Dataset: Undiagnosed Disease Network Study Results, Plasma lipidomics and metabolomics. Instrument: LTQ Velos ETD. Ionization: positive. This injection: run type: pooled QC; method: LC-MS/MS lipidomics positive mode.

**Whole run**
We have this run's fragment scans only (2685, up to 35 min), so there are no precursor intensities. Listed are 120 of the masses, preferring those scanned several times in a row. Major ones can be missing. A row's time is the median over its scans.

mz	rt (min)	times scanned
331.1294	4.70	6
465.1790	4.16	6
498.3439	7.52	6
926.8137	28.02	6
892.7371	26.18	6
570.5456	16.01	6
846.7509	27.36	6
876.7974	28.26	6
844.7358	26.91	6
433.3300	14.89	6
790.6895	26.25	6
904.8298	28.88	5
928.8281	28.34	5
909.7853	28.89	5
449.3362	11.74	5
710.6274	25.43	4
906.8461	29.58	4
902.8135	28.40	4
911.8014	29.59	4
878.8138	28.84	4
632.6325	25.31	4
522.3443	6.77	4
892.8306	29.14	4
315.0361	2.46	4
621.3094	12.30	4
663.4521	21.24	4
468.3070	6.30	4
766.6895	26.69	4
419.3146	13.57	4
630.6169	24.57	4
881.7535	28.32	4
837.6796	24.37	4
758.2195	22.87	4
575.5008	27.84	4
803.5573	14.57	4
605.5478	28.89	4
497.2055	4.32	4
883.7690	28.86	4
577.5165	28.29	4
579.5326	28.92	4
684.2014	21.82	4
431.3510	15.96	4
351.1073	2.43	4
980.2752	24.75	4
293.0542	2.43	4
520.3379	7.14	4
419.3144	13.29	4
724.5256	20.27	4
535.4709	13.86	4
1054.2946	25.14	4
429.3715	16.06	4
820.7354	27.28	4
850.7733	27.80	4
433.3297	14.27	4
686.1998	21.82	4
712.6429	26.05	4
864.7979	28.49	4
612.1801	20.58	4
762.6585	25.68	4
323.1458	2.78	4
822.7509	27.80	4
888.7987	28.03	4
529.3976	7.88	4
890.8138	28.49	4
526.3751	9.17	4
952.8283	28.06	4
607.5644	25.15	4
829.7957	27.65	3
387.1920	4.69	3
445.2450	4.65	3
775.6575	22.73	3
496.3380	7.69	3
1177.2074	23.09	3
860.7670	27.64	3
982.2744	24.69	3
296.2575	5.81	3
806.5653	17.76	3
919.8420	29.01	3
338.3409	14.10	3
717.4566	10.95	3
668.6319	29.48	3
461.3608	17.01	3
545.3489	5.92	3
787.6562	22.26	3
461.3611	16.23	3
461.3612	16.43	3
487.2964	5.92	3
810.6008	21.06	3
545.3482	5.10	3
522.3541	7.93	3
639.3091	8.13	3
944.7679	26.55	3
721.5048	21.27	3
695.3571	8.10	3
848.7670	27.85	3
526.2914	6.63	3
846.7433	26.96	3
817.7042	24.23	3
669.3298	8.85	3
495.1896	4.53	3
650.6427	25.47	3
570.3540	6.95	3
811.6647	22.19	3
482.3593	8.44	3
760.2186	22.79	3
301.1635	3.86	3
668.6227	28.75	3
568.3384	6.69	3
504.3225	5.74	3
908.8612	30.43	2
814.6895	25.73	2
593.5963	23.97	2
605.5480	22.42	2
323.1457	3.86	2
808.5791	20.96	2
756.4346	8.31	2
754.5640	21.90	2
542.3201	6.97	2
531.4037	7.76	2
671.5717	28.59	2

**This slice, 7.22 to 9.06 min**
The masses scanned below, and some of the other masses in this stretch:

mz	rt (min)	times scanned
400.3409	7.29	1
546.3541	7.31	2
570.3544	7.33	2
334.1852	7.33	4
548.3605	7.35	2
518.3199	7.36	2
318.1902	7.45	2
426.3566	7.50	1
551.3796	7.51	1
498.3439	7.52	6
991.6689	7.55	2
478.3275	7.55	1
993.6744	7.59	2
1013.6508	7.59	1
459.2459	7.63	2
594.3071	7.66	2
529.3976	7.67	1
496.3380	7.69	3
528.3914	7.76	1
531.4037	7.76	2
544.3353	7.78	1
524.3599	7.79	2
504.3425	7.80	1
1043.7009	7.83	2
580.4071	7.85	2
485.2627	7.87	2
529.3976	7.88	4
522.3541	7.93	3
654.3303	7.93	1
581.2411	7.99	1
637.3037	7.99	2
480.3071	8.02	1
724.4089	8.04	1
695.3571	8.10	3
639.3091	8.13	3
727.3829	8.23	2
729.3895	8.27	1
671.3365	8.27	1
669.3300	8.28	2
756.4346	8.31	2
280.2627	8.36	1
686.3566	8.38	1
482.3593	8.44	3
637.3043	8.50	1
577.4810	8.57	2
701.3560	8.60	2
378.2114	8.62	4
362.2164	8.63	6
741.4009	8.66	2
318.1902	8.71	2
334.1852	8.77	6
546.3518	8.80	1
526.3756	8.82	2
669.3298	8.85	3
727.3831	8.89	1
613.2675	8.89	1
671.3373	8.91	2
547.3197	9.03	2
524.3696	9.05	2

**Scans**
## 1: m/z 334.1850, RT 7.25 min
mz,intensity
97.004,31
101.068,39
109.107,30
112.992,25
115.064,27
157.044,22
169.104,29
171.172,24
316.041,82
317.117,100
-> Ion formula C15H28NO7+; adduct and structure open. A better scan would help confirm this. Much of the strong signal is not assigned to this ion.

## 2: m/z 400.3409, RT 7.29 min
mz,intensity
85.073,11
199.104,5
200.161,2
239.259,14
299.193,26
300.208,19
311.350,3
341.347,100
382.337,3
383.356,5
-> Tentative composition C23H46NO4+. Much of the strong signal is not assigned to this ion.

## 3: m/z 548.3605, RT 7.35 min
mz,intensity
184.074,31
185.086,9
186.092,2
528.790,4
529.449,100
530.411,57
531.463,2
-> Ion formula C28H53NO7P+; adduct and structure open. What was isolated is the M+2 isotope of that ion.

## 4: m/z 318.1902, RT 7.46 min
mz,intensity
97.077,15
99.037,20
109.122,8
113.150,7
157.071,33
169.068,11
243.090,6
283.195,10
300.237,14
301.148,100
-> Ion formula C15H28NO6+; adduct and structure open. A better scan would help confirm this. Much of the strong signal is not assigned to this ion.

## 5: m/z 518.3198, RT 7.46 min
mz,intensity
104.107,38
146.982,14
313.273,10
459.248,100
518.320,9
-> Probably LPC 16:0, C24H50NO7P, as [M+Na]+.
Peaks: m/z 104.107 C5H14NO+; m/z 146.982 C2H5NaO4P+; m/z 313.273 C19H37O3+; m/z 459.248 C21H41NaO7P+; m/z 518.320 precursor

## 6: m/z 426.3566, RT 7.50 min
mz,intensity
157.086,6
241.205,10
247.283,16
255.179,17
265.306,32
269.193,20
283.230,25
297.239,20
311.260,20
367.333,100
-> Tentative composition C25H48NO4+. A better scan would help confirm this.

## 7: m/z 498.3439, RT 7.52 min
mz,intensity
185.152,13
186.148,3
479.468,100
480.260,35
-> Tentative composition C24H51NO7P+. What was isolated is the M+2 isotope of that ion.

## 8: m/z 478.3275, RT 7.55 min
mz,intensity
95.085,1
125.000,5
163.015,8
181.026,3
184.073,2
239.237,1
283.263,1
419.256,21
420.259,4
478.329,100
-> Probably LPC O-16:2, C24H48NO6P, as [M+H]+.
Peaks: m/z 125.000 C2H6O4P+; m/z 163.015 C5H8O4P+; m/z 181.026 C5H10O5P+; m/z 184.073 C5H15NO4P+; m/z 239.237 C16H31O+; m/z 283.263 C18H35O2+; m/z 419.256 C21H40O6P+; m/z 478.329 precursor

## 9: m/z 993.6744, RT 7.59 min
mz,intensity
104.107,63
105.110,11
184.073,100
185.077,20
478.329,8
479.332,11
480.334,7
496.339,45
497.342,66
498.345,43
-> Tentative composition C48H101N2O14P2+. What was isolated is the M+2 isotope of that ion.

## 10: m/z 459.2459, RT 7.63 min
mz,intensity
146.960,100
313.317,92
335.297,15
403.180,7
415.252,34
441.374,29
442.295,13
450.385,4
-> Tentative composition C21H41NaO7P+. A better scan would help confirm this.

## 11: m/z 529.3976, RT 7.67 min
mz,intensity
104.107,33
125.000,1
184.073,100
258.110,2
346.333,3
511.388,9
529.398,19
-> Low-mass fragments fit 104.107 C5H14NO+. Possible markers: 104.107 (choline). Tentative formulas, best first: C25H58N2O7P+, score 0.23. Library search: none.

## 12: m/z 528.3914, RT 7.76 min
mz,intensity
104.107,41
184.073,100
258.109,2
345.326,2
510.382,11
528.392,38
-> Precursor loses H2O to 510.382. Low-mass fragments fit 104.107 C5H14NO+. Possible markers: 104.107 (choline). Formula: undetermined. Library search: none.

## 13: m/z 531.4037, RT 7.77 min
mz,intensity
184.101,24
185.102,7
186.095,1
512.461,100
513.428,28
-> Tentative composition C33H55O5+. A better scan would help confirm this. Much of the strong signal is not assigned to this ion.

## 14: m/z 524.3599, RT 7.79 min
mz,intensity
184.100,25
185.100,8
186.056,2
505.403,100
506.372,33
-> Tentative composition C26H53NO7P+. What was isolated is the M+2 isotope of that ion.

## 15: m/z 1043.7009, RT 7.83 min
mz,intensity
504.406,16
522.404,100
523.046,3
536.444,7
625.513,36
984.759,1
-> Tentative composition C52H105N2O14P2+. A better scan would help confirm this. Much of the strong signal is not assigned to this ion.

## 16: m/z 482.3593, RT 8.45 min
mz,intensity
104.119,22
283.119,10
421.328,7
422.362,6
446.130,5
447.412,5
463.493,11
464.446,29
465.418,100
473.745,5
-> Ion formula C24H53NO6P+; adduct and structure open. A better scan would help confirm this. Much of the strong signal is not assigned to this ion.

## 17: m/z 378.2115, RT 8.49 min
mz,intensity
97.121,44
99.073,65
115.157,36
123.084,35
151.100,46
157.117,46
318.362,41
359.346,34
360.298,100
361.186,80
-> Tentative composition C17H32NO8+. A better scan would help confirm this. Much of the strong signal is not assigned to this ion.

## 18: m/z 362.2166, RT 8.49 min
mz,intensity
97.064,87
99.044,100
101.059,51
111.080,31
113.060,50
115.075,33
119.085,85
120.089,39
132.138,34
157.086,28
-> Tentative composition C17H32NO7+.
Peaks: m/z 97.064 C6H9O+; m/z 99.044 C5H7O2+; m/z 101.059 C5H9O2+; m/z 111.080 C7H11O+; m/z 113.060 C6H9O2+; m/z 115.075 C6H11O2+; m/z 119.085 C9H11+; m/z 157.086 C8H13O3+

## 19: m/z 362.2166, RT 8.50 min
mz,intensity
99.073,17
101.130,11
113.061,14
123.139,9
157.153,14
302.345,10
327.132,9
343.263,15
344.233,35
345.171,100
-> Ion formula C17H32NO7+; adduct and structure open. A better scan would help confirm this. Much of the strong signal is not assigned to this ion.

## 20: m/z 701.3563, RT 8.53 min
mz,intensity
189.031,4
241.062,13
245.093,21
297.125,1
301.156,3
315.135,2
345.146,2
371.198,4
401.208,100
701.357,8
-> Tentative composition C35H59O10P2+.
Peaks: m/z 189.031 C7H10O4P+; m/z 241.062 C11H14O4P+; m/z 245.093 C11H18O4P+; m/z 401.208 C20H34O6P+; m/z 701.357 precursor

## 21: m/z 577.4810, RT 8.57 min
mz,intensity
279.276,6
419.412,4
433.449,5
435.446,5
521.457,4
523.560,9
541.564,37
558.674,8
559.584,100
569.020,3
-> Ion formula C36H65O5+; adduct and structure open. A better scan would help confirm this. Much of the strong signal is not assigned to this ion.

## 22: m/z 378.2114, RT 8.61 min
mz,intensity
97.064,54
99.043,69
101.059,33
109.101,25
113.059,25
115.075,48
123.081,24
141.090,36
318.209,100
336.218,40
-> C17H32NO8+; most likely C17H28O8 as [M+NH4]+. No structure assigned. A better scan would help confirm this.
Peaks: m/z 97.064 C6H9O+; m/z 99.043 C5H7O2+; m/z 101.059 C5H9O2+; m/z 109.101 C8H13+; m/z 113.059 C6H9O2+; m/z 115.075 C6H11O2+; m/z 123.081 C8H11O+; m/z 141.090 C8H13O2+

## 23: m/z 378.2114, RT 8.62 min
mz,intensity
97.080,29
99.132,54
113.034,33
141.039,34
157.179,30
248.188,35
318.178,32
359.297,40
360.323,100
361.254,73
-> Tentative composition C17H32NO8+. A better scan would help confirm this. Much of the strong signal is not assigned to this ion.

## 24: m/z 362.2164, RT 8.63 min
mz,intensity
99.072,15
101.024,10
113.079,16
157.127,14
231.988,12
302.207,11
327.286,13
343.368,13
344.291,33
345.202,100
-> Ion formula C17H32NO7+; adduct and structure open. A better scan would help confirm this. Much of the strong signal is not assigned to this ion.

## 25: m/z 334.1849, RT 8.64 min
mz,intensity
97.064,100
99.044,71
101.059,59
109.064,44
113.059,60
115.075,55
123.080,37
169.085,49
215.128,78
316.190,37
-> Tentative composition C15H28NO7+. The call may need more than this one scan.
Peaks: m/z 97.064 C6H9O+; m/z 99.044 C5H7O2+; m/z 101.059 C5H9O2+; m/z 109.064 C7H9O+; m/z 113.059 C6H9O2+; m/z 115.075 C6H11O2+; m/z 123.080 C8H11O+; m/z 169.085 C9H13O3+; m/z 215.128 C11H19O4+

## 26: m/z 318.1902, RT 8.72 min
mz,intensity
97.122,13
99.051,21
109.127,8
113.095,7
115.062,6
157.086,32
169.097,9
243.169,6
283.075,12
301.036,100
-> Ion formula C15H28NO6+; adduct and structure open. A better scan would help confirm this. Much of the strong signal is not assigned to this ion.

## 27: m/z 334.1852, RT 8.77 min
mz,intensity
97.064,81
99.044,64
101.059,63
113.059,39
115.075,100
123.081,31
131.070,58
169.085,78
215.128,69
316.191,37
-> Tentative composition C15H28NO7+. The call may need more than this one scan.
Peaks: m/z 97.064 C6H9O+; m/z 99.044 C5H7O2+; m/z 101.059 C5H9O2+; m/z 113.059 C6H9O2+; m/z 115.075 C6H11O2+; m/z 123.081 C8H11O+; m/z 131.070 C6H11O3+; m/z 169.085 C9H13O3+; m/z 215.128 C11H19O4+

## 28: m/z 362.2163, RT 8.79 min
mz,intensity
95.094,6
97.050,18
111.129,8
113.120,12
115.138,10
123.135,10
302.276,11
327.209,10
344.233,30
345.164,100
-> Ion formula C17H32NO7+; adduct and structure open. A better scan would help confirm this. Much of the strong signal is not assigned to this ion.

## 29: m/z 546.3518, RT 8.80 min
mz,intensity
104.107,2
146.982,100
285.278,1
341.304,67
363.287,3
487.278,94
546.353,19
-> Probably LPC 18:0, C26H54NO7P, as [M+Na]+.
Peaks: m/z 146.982 C2H5NaO4P+; m/z 341.304 C21H41O3+; m/z 487.278 C23H45NaO7P+; m/z 546.353 precursor

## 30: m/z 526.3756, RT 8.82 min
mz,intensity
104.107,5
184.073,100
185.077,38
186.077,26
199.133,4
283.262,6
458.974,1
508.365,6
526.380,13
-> Ion formula C26H55NO7P+; adduct and structure open. Likely class: Glycerophospholipids. What was isolated is the M+2 isotope of that ion.

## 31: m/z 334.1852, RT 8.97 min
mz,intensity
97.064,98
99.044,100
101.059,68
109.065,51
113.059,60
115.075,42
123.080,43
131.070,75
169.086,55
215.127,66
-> Tentative composition C15H28NO7+. The call may need more than this one scan.
Peaks: m/z 97.064 C6H9O+; m/z 99.044 C5H7O2+; m/z 101.059 C5H9O2+; m/z 109.065 C7H9O+; m/z 113.059 C6H9O2+; m/z 115.075 C6H11O2+; m/z 123.080 C8H11O+; m/z 131.070 C6H11O3+; m/z 169.086 C9H13O3+; m/z 215.127 C11H19O4+

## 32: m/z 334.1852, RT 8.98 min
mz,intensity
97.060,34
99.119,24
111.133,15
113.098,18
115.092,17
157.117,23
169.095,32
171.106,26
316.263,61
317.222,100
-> Formula: undetermined. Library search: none.

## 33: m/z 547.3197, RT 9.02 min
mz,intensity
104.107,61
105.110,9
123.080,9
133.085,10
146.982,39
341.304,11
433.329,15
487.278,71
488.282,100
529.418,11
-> Low-mass fragments fit 123.080 C8H11O+, 104.107 C5H14NO+. Possible markers: 104.107 (choline). Formula: undetermined. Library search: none.

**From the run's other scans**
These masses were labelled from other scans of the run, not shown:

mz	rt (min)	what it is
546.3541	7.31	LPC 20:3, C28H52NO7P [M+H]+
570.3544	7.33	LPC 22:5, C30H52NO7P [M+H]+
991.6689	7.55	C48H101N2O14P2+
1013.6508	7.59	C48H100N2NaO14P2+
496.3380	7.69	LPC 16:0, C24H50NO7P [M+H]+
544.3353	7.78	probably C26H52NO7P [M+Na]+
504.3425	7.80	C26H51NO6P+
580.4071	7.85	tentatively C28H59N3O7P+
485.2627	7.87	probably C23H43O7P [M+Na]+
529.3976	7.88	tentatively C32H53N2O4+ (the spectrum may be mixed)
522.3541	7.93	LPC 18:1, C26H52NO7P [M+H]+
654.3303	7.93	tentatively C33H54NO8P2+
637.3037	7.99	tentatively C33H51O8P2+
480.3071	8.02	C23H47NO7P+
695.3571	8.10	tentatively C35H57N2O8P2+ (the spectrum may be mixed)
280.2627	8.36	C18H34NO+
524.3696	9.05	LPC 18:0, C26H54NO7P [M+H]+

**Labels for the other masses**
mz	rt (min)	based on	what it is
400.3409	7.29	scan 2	tentatively C23H46NO4+ (the spectrum may be mixed)
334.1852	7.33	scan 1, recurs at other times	probably C15H28NO7+ (the spectrum may be mixed) (perhaps background, or a peak's tail)
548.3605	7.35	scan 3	perhaps an isotope peak of C28H53NO7P+
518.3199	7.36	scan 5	likely LPC 16:0, C24H50NO7P [M+Na]+
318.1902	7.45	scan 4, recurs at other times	probably C15H28NO6+ (the spectrum may be mixed) (perhaps background, or a peak's tail)
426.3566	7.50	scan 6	tentatively C25H48NO4+
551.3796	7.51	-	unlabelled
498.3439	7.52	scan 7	perhaps an isotope peak of C24H51NO7P+
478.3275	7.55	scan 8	likely LPC O-16:2, C24H48NO6P [M+H]+
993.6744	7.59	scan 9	perhaps an isotope peak of C48H101N2O14P2+
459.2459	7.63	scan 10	tentatively C21H41NaO7P+
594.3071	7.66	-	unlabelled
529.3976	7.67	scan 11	unlabelled
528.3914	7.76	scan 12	unlabelled
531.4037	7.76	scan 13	tentatively C33H55O5+ (the spectrum may be mixed)
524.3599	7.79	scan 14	perhaps an isotope peak of C26H53NO7P+
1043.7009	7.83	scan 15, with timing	probably [2M+H]+ of the molecule that gives 544.3353 (C26H52NO7P)
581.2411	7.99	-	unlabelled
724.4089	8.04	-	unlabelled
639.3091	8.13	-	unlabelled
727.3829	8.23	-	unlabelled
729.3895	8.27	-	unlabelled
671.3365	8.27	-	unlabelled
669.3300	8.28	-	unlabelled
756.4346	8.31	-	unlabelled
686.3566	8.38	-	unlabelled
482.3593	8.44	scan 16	probably C24H53NO6P+ (the spectrum may be mixed)
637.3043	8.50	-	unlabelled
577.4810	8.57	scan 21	probably C36H65O5+ (the spectrum may be mixed)
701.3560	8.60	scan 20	tentatively C35H59O10P2+
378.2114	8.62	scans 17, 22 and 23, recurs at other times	probably C17H28O8 [M+NH4]+ (perhaps background, or a peak's tail)
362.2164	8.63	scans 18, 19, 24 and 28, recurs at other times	tentatively C17H32NO7+ (perhaps background, or a peak's tail)
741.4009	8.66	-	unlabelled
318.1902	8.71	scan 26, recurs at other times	probably C15H28NO6+ (the spectrum may be mixed) (perhaps background, or a peak's tail)
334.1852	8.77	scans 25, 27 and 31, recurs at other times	tentatively C15H28NO7+ (perhaps background, or a peak's tail)
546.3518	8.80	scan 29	likely LPC 18:0, C26H54NO7P [M+Na]+
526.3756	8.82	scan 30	perhaps an isotope peak of C26H55NO7P+
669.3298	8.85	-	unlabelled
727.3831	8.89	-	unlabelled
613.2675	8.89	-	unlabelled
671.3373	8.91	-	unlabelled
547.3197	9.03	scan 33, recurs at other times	unlabelled (perhaps background, or a peak's tail)

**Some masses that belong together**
- At 7.78 min, 2 masses probably come from one molecule, C26H52NO7P: 544.3353 [M+Na]+ and 1043.7009 [2M+H]+.